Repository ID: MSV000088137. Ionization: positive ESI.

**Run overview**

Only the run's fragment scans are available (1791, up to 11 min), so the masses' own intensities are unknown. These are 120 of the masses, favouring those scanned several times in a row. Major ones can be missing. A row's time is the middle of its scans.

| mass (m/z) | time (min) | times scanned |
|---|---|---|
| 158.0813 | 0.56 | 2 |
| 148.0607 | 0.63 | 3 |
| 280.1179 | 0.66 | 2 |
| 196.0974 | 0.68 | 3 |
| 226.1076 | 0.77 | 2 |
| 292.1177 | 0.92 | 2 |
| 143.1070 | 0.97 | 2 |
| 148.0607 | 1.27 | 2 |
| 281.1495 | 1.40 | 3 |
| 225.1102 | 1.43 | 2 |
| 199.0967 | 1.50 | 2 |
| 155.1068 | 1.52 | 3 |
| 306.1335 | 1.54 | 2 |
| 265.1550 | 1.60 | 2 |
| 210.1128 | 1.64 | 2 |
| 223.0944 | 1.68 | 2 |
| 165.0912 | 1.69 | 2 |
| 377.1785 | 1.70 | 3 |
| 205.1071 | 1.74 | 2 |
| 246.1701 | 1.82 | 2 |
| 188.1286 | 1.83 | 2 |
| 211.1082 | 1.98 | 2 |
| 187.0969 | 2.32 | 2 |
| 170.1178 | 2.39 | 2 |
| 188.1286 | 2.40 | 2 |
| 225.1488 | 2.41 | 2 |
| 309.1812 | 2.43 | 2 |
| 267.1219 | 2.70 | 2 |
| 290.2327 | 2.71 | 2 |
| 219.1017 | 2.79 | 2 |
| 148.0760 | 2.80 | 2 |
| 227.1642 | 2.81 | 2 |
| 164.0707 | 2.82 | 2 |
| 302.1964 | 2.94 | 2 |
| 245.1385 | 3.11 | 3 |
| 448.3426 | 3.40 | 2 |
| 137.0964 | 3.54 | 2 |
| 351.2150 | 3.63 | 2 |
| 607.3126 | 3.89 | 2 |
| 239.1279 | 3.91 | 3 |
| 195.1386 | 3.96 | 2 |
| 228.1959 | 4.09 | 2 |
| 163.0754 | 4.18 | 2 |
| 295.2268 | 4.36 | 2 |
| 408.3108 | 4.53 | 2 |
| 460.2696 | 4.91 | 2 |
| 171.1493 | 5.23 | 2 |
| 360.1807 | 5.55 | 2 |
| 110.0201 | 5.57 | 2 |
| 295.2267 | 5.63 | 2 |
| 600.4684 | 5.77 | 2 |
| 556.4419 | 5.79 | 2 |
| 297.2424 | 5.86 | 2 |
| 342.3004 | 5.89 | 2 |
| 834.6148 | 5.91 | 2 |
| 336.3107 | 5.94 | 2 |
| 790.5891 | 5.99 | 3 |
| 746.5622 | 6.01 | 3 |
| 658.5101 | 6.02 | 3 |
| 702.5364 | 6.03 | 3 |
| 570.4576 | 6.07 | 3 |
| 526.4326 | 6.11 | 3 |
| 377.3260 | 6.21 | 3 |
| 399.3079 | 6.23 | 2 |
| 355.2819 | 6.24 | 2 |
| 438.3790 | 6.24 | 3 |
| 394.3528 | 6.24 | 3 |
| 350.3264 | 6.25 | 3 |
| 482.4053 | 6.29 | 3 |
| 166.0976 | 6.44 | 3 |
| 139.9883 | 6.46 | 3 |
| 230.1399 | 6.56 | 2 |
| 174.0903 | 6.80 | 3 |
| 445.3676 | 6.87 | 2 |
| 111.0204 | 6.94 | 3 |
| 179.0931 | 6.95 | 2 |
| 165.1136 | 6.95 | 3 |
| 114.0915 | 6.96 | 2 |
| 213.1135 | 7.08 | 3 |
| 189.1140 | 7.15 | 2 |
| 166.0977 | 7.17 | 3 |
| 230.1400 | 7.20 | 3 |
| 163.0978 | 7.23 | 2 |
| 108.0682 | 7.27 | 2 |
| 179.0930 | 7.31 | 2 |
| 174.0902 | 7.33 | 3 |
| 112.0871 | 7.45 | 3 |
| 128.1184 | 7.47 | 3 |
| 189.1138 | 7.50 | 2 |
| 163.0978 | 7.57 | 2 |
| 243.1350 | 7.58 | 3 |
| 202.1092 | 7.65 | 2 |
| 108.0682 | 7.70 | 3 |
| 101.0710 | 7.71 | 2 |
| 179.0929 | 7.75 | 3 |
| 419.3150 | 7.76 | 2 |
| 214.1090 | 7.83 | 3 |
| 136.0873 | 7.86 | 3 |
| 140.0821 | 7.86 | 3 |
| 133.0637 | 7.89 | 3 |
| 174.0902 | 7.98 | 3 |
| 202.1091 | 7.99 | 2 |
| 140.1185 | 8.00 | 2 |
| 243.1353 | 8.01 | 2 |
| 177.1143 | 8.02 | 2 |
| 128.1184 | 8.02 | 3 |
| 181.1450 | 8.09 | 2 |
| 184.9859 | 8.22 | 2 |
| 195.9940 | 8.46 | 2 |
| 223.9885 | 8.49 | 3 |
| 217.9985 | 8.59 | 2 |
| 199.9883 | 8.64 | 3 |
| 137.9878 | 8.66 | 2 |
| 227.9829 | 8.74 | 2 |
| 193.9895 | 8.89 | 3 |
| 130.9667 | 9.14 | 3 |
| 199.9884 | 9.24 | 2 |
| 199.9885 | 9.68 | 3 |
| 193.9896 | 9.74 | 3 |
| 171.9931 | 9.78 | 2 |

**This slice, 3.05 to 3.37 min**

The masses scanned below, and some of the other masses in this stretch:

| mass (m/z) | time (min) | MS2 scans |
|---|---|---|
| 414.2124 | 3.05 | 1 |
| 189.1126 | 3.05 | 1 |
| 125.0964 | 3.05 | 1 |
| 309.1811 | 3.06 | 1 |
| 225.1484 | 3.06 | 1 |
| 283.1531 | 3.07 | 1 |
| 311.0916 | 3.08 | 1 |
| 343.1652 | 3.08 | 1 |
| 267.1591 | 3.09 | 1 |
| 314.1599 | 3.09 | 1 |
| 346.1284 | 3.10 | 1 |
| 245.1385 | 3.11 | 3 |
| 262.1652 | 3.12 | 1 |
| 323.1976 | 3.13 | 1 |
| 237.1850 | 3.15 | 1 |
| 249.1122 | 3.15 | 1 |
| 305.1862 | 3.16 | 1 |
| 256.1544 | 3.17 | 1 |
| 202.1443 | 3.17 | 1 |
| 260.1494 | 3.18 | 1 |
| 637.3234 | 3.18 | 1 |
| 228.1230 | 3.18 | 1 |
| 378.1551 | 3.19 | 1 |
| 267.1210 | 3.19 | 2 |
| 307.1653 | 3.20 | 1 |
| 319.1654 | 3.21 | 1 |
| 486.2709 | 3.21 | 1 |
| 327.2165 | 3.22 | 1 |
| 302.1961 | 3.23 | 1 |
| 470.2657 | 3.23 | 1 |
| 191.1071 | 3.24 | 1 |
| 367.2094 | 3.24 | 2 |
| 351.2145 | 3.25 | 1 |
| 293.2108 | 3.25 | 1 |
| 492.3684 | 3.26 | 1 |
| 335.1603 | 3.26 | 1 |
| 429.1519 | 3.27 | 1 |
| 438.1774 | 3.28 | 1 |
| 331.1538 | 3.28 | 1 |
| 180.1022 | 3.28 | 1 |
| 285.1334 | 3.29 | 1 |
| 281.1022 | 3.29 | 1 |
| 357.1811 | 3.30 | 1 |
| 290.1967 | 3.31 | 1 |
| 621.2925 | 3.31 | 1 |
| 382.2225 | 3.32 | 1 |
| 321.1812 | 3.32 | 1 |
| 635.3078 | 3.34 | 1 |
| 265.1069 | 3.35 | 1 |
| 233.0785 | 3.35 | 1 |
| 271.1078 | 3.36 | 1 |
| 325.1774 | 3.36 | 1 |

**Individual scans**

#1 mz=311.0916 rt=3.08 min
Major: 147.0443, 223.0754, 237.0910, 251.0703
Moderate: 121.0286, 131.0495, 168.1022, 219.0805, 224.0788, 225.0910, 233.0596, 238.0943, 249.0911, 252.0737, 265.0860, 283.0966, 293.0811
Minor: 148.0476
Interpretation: Ion formula C18H15O5+; adduct and structure open.
Annotated peaks: m/z 293.0811 C18H13O4+; m/z 283.0966 C17H15O4+; m/z 265.0860 C17H13O3+; m/z 251.0703 C16H11O3+; m/z 249.0911 C17H13O2+; m/z 237.0910 C16H13O2+; m/z 233.0596 C16H9O2+; m/z 225.0910 C15H13O2+; m/z 223.0754 C15H11O2+; m/z 219.0805 C16H11O+; m/z 147.0443 C9H7O2+; m/z 131.0495 C9H7O+; m/z 121.0286 C7H5O2+

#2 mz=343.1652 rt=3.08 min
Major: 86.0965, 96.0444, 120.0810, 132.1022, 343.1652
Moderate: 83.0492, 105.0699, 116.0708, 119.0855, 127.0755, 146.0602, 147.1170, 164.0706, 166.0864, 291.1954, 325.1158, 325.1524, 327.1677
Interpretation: Ion C19H23N2O4+, likely [M+H]+ of C19H22N2O4; structure open.
Annotated peaks: m/z 343.1652 C19H23N2O4+ precursor; m/z 166.0864 C9H12NO2+; m/z 164.0706 C9H10NO2+; m/z 147.1170 C11H15+; m/z 146.0602 C9H8NO+; m/z 132.1022 C6H14NO2+; m/z 127.0755 C7H11O2+; m/z 120.0810 C8H10N+; m/z 119.0855 C9H11+; m/z 116.0708 C5H10NO2+; m/z 105.0699 C8H9+; m/z 96.0444 C5H6NO+; m/z 86.0965 C5H12N+; m/z 83.0492 C5H7O+

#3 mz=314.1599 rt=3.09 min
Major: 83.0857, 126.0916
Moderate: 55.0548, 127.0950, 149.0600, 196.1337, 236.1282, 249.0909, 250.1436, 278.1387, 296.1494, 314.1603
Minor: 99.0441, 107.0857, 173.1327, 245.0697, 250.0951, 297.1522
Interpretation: Ion formula C15H24NO6+; adduct and structure open. Class: Carboxylic acids and derivatives.
Annotated peaks: m/z 314.1603 C15H24NO6+ precursor; m/z 296.1494 C15H22NO5+; m/z 278.1387 C15H20NO4+; m/z 250.1436 C14H20NO3+; m/z 236.1282 C13H18NO3+; m/z 196.1337 C11H18NO2+; m/z 149.0600 C9H9O2+; m/z 126.0916 C7H12NO+; m/z 83.0857 C6H11+; m/z 55.0548 C4H7+

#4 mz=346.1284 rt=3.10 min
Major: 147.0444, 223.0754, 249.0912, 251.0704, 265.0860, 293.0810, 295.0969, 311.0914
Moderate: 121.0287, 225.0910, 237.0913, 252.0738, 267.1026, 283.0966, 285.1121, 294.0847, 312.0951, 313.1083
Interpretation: Ion formula C18H20NO6+; adduct and structure open.
Annotated peaks: m/z 311.0914 C18H15O5+; m/z 293.0810 C18H13O4+; m/z 285.1121 C17H17O4+; m/z 283.0966 C17H15O4+; m/z 267.1026 C17H15O3+; m/z 265.0860 C17H13O3+; m/z 251.0704 C16H11O3+; m/z 249.0912 C17H13O2+; m/z 237.0913 C16H13O2+; m/z 225.0910 C15H13O2+; m/z 223.0754 C15H11O2+; m/z 147.0444 C9H7O2+; m/z 121.0287 C7H5O2+

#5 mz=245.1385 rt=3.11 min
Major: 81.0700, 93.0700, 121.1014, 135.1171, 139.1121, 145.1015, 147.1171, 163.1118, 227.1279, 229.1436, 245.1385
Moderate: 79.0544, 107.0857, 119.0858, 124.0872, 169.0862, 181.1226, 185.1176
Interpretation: Ion formula C12H21O5+; adduct and structure open.
Annotated peaks: m/z 245.1385 C12H21O5+ precursor; m/z 227.1279 C12H19O4+; m/z 185.1176 C10H17O3+; m/z 181.1226 C11H17O2+; m/z 169.0862 C9H13O3+; m/z 163.1118 C11H15O+; m/z 147.1171 C11H15+; m/z 145.1015 C11H13+; m/z 139.1121 C9H15O+; m/z 135.1171 C10H15+; m/z 121.1014 C9H13+; m/z 119.0858 C9H11+; m/z 107.0857 C8H11+; m/z 93.0700 C7H9+; m/z 81.0700 C6H9+; m/z 79.0544 C6H7+

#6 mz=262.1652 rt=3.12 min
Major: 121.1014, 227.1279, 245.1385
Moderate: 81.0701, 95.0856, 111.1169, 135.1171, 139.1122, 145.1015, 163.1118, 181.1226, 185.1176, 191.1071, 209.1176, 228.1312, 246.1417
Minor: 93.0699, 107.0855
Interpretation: Ion formula C12H24NO5+; adduct and structure open.
Annotated peaks: m/z 245.1385 C12H21O5+; m/z 227.1279 C12H19O4+; m/z 209.1176 C12H17O3+; m/z 191.1071 C12H15O2+; m/z 185.1176 C10H17O3+; m/z 181.1226 C11H17O2+; m/z 163.1118 C11H15O+; m/z 145.1015 C11H13+; m/z 139.1122 C9H15O+; m/z 135.1171 C10H15+; m/z 121.1014 C9H13+; m/z 111.1169 C8H15+; m/z 107.0855 C8H11+; m/z 95.0856 C7H11+; m/z 93.0699 C7H9+; m/z 81.0701 C6H9+

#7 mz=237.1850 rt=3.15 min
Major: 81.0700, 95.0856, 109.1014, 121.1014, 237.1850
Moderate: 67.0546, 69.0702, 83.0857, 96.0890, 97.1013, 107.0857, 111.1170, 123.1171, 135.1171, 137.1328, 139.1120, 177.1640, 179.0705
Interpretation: Ion formula C15H25O2+; adduct and structure open.
Annotated peaks: m/z 237.1850 C15H25O2+ precursor; m/z 177.1640 C13H21+; m/z 139.1120 C9H15O+; m/z 137.1328 C10H17+; m/z 135.1171 C10H15+; m/z 123.1171 C9H15+; m/z 121.1014 C9H13+; m/z 111.1170 C8H15+; m/z 109.1014 C8H13+; m/z 107.0857 C8H11+; m/z 97.1013 C7H13+; m/z 95.0856 C7H11+; m/z 83.0857 C6H11+; m/z 81.0700 C6H9+; m/z 69.0702 C5H9+; m/z 67.0546 C5H7+

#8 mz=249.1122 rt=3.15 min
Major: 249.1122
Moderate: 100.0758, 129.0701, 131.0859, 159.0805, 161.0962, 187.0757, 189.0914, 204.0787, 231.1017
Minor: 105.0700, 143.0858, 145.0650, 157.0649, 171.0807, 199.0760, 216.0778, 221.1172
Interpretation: Ion formula C14H17O4+; adduct and structure open.
Annotated peaks: m/z 249.1122 C14H17O4+ precursor; m/z 231.1017 C14H15O3+; m/z 221.1172 C13H17O3+; m/z 216.0778 C13H12O3+•; m/z 204.0787 C12H12O3+•; m/z 199.0760 C13H11O2+; m/z 189.0914 C12H13O2+; m/z 187.0757 C12H11O2+; m/z 171.0807 C12H11O+; m/z 161.0962 C11H13O+; m/z 159.0805 C11H11O+; m/z 157.0649 C11H9O+; m/z 145.0650 C10H9O+; m/z 143.0858 C11H11+; m/z 131.0859 C10H11+; m/z 129.0701 C10H9+; m/z 105.0700 C8H9+

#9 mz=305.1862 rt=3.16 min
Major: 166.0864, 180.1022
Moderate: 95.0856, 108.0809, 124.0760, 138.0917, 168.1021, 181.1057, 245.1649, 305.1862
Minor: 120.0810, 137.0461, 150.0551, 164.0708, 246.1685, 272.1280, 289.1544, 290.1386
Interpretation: Ion formula C17H25N2O3+; adduct and structure open.
Annotated peaks: m/z 305.1862 C17H25N2O3+ precursor; m/z 245.1649 C15H21N2O+; m/z 180.1022 C10H14NO2+; m/z 168.1021 C9H14NO2+; m/z 166.0864 C9H12NO2+; m/z 138.0917 C8H12NO+; m/z 124.0760 C7H10NO+; m/z 108.0809 C7H10N+; m/z 95.0856 C7H11+

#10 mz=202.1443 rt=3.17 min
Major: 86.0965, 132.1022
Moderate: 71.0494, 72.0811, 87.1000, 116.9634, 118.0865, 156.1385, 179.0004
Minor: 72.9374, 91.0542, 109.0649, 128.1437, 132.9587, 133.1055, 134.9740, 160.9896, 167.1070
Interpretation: Ion C10H20NO3+, likely [M+H]+ of C10H19NO3; structure open. Class: Carboxylic acids and derivatives.
Annotated peaks: m/z 156.1385 C9H18NO+; m/z 132.1022 C6H14NO2+; m/z 128.1437 C8H18N+; m/z 118.0865 C5H12NO2+; m/z 86.0965 C5H12N+; m/z 72.0811 C4H10N+; m/z 71.0494 C4H7O+

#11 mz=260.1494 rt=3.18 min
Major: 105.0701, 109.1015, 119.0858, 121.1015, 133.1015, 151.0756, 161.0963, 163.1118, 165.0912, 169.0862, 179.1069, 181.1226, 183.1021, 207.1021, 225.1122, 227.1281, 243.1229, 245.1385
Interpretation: Ion formula C12H22NO5+; adduct and structure open.
Annotated peaks: m/z 243.1229 C12H19O5+; m/z 225.1122 C12H17O4+; m/z 207.1021 C12H15O3+; m/z 183.1021 C10H15O3+; m/z 181.1226 C11H17O2+; m/z 179.1069 C11H15O2+; m/z 169.0862 C9H13O3+; m/z 165.0912 C10H13O2+; m/z 163.1118 C11H15O+; m/z 161.0963 C11H13O+; m/z 151.0756 C9H11O2+; m/z 133.1015 C10H13+; m/z 121.1015 C9H13+; m/z 119.0858 C9H11+; m/z 109.1015 C8H13+; m/z 105.0701 C8H9+

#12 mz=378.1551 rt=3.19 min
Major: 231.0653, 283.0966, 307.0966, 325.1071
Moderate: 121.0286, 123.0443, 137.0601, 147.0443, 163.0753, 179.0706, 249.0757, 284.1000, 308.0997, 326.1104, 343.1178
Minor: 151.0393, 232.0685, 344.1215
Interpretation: Ion C19H24NO7+, likely [M+NH4]+ of C19H20O7; structure open.
Annotated peaks: m/z 343.1178 C19H19O6+; m/z 325.1071 C19H17O5+; m/z 307.0966 C19H15O4+; m/z 283.0966 C17H15O4+; m/z 249.0757 C13H13O5+; m/z 231.0653 C13H11O4+; m/z 179.0706 C10H11O3+; m/z 163.0753 C10H11O2+; m/z 151.0393 C8H7O3+; m/z 147.0443 C9H7O2+; m/z 137.0601 C8H9O2+; m/z 123.0443 C7H7O2+; m/z 121.0286 C7H5O2+

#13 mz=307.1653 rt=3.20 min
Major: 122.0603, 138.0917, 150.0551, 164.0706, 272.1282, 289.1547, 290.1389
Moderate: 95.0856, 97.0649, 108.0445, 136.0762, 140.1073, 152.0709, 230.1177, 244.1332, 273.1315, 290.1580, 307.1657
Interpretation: Ion formula C16H23N2O4+; adduct and structure open.
Annotated peaks: m/z 307.1657 C16H23N2O4+ precursor; m/z 290.1389 C16H20NO4+; m/z 289.1547 C16H21N2O3+; m/z 272.1282 C16H18NO3+; m/z 244.1332 C15H18NO2+; m/z 230.1177 C14H16NO2+; m/z 164.0706 C9H10NO2+; m/z 152.0709 C8H10NO2+; m/z 150.0551 C8H8NO2+; m/z 140.1073 C8H14NO+; m/z 138.0917 C8H12NO+; m/z 136.0762 C8H10NO+; m/z 122.0603 C7H8NO+; m/z 108.0445 C6H6NO+; m/z 97.0649 C6H9O+; m/z 95.0856 C7H11+

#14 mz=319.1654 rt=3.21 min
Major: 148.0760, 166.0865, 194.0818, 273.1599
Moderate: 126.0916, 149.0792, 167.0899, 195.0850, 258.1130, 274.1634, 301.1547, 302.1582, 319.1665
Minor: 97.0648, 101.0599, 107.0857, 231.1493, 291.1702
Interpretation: Ion C17H23N2O4+, likely [M+H]+ of C17H22N2O4; structure open.
Annotated peaks: m/z 319.1665 C17H23N2O4+ precursor; m/z 301.1547 C17H21N2O3+; m/z 291.1702 C16H23N2O3+; m/z 273.1599 C16H21N2O2+; m/z 258.1130 C15H16NO3+; m/z 231.1493 C14H19N2O+; m/z 194.0818 C10H12NO3+; m/z 166.0865 C9H12NO2+; m/z 148.0760 C9H10NO+; m/z 126.0916 C7H12NO+; m/z 97.0648 C6H9O+

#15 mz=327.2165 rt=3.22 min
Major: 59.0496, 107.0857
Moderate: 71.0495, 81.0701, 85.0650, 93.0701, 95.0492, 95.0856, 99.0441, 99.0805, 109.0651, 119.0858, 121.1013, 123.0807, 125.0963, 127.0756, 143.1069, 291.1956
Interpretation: Ion C18H31O5+, likely [M+H]+ of C18H30O5; structure open.
Annotated peaks: m/z 291.1956 C18H27O3+; m/z 143.1069 C8H15O2+; m/z 127.0756 C7H11O2+; m/z 125.0963 C8H13O+; m/z 123.0807 C8H11O+; m/z 121.1013 C9H13+; m/z 119.0858 C9H11+; m/z 109.0651 C7H9O+; m/z 107.0857 C8H11+; m/z 99.0805 C6H11O+; m/z 99.0441 C5H7O2+; m/z 95.0856 C7H11+; m/z 95.0492 C6H7O+; m/z 93.0701 C7H9+; m/z 85.0650 C5H9O+; m/z 81.0701 C6H9+; m/z 71.0495 C4H7O+; m/z 59.0496 C3H7O+

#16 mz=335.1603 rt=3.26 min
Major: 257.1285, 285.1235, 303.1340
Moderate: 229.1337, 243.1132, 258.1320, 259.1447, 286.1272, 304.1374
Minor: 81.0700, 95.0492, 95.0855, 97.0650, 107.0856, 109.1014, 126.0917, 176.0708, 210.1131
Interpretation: Ion C17H23N2O5+, likely [M+H]+ of C17H22N2O5; structure open.
Annotated peaks: m/z 303.1340 C16H19N2O4+; m/z 285.1235 C16H17N2O3+; m/z 259.1447 C15H19N2O2+; m/z 257.1285 C15H17N2O2+; m/z 243.1132 C14H15N2O2+; m/z 229.1337 C14H17N2O+; m/z 210.1131 C11H16NO3+

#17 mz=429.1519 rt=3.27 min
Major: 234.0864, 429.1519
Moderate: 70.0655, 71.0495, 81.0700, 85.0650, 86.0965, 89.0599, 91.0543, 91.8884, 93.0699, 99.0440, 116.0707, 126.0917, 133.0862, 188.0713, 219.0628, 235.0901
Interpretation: By mass alone: 133.0862 C6H13O3+, 126.0917 C7H12NO+, 116.0707 C5H10NO2+, 99.0440 C5H7O2+, 93.0699 C7H9+, 91.0543 C7H7+, 89.0599 C4H9O2+, 86.0965 C5H12N+, 85.0650 C5H9O+, 81.0700 C6H9+, 71.0495 C4H7O+, 70.0655 C4H8N+.

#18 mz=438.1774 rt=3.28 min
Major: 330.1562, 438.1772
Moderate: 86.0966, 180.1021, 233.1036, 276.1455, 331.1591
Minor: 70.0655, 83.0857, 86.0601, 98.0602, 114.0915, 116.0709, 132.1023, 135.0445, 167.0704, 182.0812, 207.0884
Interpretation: Ion C22H24N5O5+, likely [M+H]+ of C22H23N5O5; structure open. Class: Diazinanes.
Annotated peaks: m/z 438.1772 C22H24N5O5+ precursor; m/z 330.1562 C16H20N5O3+; m/z 276.1455 C13H18N5O2+; m/z 233.1036 C11H13N4O2+; m/z 207.0884 C9H11N4O2+; m/z 182.0812 C9H12NO3+; m/z 180.1021 C10H14NO2+; m/z 167.0704 C9H11O3+; m/z 135.0445 C8H7O2+; m/z 132.1023 C6H14NO2+; m/z 116.0709 C5H10NO2+; m/z 114.0915 C6H12NO+; m/z 98.0602 C5H8NO+; m/z 86.0966 C5H12N+; m/z 86.0601 C4H8NO+; m/z 83.0857 C6H11+; m/z 70.0655 C4H8N+
Ranked candidates for C22H23N5O5 [M+H]+: COc1cc2c(N)nc(N3CCN(C(=O)C4COc5ccccc5O4)CC3)nc2cc1O 0.38; COc1cc2nc(N3CCN(C(=O)C4COc5ccccc5O4)CC3)nc(N)c2cc1O 0.36; something else 0.26

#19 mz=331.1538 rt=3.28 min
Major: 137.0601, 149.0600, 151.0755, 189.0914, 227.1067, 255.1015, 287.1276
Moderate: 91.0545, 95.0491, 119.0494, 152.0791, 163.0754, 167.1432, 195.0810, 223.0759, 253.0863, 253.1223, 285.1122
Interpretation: Ion formula C19H23O5+; adduct and structure open.
Annotated peaks: m/z 287.1276 C17H19O4+; m/z 285.1122 C17H17O4+; m/z 255.1015 C16H15O3+; m/z 253.1223 C17H17O2+; m/z 253.0863 C16H13O3+; m/z 227.1067 C15H15O2+; m/z 195.0810 C14H11O+; m/z 189.0914 C12H13O2+; m/z 167.1432 C11H19O+; m/z 163.0754 C10H11O2+; m/z 151.0755 C9H11O2+; m/z 149.0600 C9H9O2+; m/z 137.0601 C8H9O2+; m/z 119.0494 C8H7O+; m/z 95.0491 C6H7O+; m/z 91.0545 C7H7+

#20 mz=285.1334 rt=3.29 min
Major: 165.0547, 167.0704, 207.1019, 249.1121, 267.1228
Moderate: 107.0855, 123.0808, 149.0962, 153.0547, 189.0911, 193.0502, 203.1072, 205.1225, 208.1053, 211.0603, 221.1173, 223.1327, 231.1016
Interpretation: Ion C14H21O6+, likely [M+H]+ of C14H20O6; structure open.
Annotated peaks: m/z 267.1228 C14H19O5+; m/z 249.1121 C14H17O4+; m/z 231.1016 C14H15O3+; m/z 223.1327 C13H19O3+; m/z 221.1173 C13H17O3+; m/z 211.0603 C10H11O5+; m/z 207.1019 C12H15O3+; m/z 205.1225 C13H17O2+; m/z 203.1072 C13H15O2+; m/z 189.0911 C12H13O2+; m/z 167.0704 C9H11O3+; m/z 165.0547 C9H9O3+; m/z 153.0547 C8H9O3+; m/z 149.0962 C10H13O+; m/z 123.0808 C8H11O+; m/z 107.0855 C8H11+
Ranked candidates for C14H20O6 [M+H]+: Cc1c(CCCC(C)O)oc(CCC(=O)O)c1C(=O)O 0.21; something else 0.79

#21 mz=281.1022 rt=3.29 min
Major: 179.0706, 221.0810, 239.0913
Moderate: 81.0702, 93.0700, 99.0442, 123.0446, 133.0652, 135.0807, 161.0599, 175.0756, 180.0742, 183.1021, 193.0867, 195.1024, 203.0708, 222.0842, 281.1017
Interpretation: Ion C14H17O6+, likely [M+H]+ of C14H16O6; structure open.
Annotated peaks: m/z 281.1017 C14H17O6+ precursor; m/z 239.0913 C12H15O5+; m/z 221.0810 C12H13O4+; m/z 203.0708 C12H11O3+; m/z 195.1024 C11H15O3+; m/z 193.0867 C11H13O3+; m/z 183.1021 C10H15O3+; m/z 179.0706 C10H11O3+; m/z 175.0756 C11H11O2+; m/z 161.0599 C10H9O2+; m/z 135.0807 C9H11O+; m/z 133.0652 C9H9O+; m/z 123.0446 C7H7O2+; m/z 99.0442 C5H7O2+; m/z 93.0700 C7H9+; m/z 81.0702 C6H9+

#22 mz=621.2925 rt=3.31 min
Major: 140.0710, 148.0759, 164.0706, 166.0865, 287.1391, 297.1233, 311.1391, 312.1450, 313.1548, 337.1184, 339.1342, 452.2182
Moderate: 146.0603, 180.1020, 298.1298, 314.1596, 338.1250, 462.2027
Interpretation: Ion C33H41N4O8+, likely [M+H]+ of C33H40N4O8; structure open. Class: Tetrapyrroles and derivatives.
Annotated peaks: m/z 462.2027 C26H28N3O5+; m/z 452.2182 C25H30N3O5+; m/z 339.1342 C19H19N2O4+; m/z 338.1250 C16H20NO7+; m/z 337.1184 C19H17N2O4+; m/z 313.1548 C18H21N2O3+; m/z 311.1391 C18H19N2O3+; m/z 298.1298 C14H20NO6+; m/z 297.1233 C17H17N2O3+; m/z 287.1391 C16H19N2O3+; m/z 180.1020 C10H14NO2+; m/z 166.0865 C9H12NO2+; m/z 164.0706 C9H10NO2+; m/z 148.0759 C9H10NO+; m/z 146.0603 C9H8NO+; m/z 140.0710 C7H10NO2+

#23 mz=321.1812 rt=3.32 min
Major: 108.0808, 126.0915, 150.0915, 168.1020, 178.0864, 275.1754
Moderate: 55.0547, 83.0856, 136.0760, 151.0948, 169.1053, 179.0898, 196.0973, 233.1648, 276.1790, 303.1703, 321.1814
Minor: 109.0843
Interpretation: Ion formula C17H25N2O4+; adduct and structure open.
Annotated peaks: m/z 321.1814 C17H25N2O4+ precursor; m/z 303.1703 C17H23N2O3+; m/z 275.1754 C16H23N2O2+; m/z 233.1648 C14H21N2O+; m/z 196.0973 C10H14NO3+; m/z 178.0864 C10H12NO2+; m/z 168.1020 C9H14NO2+; m/z 150.0915 C9H12NO+; m/z 136.0760 C8H10NO+; m/z 126.0915 C7H12NO+; m/z 108.0808 C7H10N+; m/z 83.0856 C6H11+; m/z 55.0547 C4H7+

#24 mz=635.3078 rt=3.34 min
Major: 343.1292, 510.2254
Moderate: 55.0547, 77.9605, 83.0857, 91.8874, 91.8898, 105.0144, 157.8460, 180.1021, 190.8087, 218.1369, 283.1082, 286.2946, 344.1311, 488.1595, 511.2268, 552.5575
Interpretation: Ion C34H43N4O8+, likely [M+H]+ of C34H42N4O8; structure open. Class: Tetrapyrroles and derivatives.
Annotated peaks: m/z 510.2254 C27H32N3O7+; m/z 343.1292 C18H19N2O5+; m/z 283.1082 C16H15N2O3+; m/z 180.1021 C10H14NO2+; m/z 83.0857 C6H11+; m/z 55.0547 C4H7+

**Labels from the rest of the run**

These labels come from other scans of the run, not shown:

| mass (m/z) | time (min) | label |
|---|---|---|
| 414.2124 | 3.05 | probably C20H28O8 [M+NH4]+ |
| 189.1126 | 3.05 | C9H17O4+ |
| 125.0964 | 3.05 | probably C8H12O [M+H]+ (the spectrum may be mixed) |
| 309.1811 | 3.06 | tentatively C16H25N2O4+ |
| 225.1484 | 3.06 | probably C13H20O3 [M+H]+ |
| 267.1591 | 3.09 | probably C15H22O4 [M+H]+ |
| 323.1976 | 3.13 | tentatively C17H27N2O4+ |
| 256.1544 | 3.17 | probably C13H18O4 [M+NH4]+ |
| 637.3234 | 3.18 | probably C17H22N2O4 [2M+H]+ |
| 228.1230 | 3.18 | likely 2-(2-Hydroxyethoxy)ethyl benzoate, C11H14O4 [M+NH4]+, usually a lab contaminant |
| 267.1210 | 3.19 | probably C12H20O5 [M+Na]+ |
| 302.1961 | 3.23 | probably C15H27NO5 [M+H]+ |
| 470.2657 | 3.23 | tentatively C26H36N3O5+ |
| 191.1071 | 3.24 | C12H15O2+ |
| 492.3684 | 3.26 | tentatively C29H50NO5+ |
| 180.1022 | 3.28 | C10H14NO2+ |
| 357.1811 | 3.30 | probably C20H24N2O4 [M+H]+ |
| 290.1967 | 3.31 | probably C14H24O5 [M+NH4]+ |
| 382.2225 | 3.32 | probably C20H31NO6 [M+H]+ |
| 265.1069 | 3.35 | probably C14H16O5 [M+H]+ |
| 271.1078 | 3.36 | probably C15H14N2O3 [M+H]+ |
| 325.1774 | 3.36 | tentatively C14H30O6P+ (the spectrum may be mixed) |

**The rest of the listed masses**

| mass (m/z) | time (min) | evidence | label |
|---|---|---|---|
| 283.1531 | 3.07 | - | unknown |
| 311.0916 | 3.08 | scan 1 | C18H15O5+ |
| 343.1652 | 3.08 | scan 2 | probably C19H22N2O4 [M+H]+ |
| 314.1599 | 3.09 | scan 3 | C15H24NO6+ |
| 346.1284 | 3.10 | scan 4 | C18H20NO6+ |
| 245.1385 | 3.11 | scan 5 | C12H21O5+ |
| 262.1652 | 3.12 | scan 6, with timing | probably [M+NH4]+ of the molecule that gives 267.1210 (C12H20O5) |
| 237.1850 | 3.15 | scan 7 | C15H25O2+ |
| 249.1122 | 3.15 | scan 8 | C14H17O4+ |
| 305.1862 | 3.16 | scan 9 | C17H25N2O3+ |
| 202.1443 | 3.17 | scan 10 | probably C10H19NO3 [M+H]+ |
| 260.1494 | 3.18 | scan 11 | C12H22NO5+ |
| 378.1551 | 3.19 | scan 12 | probably C19H20O7 [M+NH4]+ |
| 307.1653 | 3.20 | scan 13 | C16H23N2O4+ |
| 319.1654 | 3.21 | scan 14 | probably C17H22N2O4 [M+H]+ |
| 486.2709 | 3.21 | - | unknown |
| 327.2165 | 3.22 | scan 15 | probably C18H30O5 [M+H]+ |
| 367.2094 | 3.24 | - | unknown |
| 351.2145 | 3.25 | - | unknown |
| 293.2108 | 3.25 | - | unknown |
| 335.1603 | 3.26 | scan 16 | probably C17H22N2O5 [M+H]+ |
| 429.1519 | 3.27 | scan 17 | unknown |
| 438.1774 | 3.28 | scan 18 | probably C22H23N5O5 [M+H]+ |
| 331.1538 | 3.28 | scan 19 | C19H23O5+ |
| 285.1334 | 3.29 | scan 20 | probably C14H20O6 [M+H]+ |
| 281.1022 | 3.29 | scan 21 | probably C14H16O6 [M+H]+ |
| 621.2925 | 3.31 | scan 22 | probably C33H40N4O8 [M+H]+ |
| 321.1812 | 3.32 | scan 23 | C17H25N2O4+ |
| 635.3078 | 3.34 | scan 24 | probably C34H42N4O8 [M+H]+ |
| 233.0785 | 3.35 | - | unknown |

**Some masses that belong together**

- At 3.19 min, 2 masses probably come from one molecule, C12H20O5: 267.1210 [M+Na]+ and 262.1652 [M+NH4]+.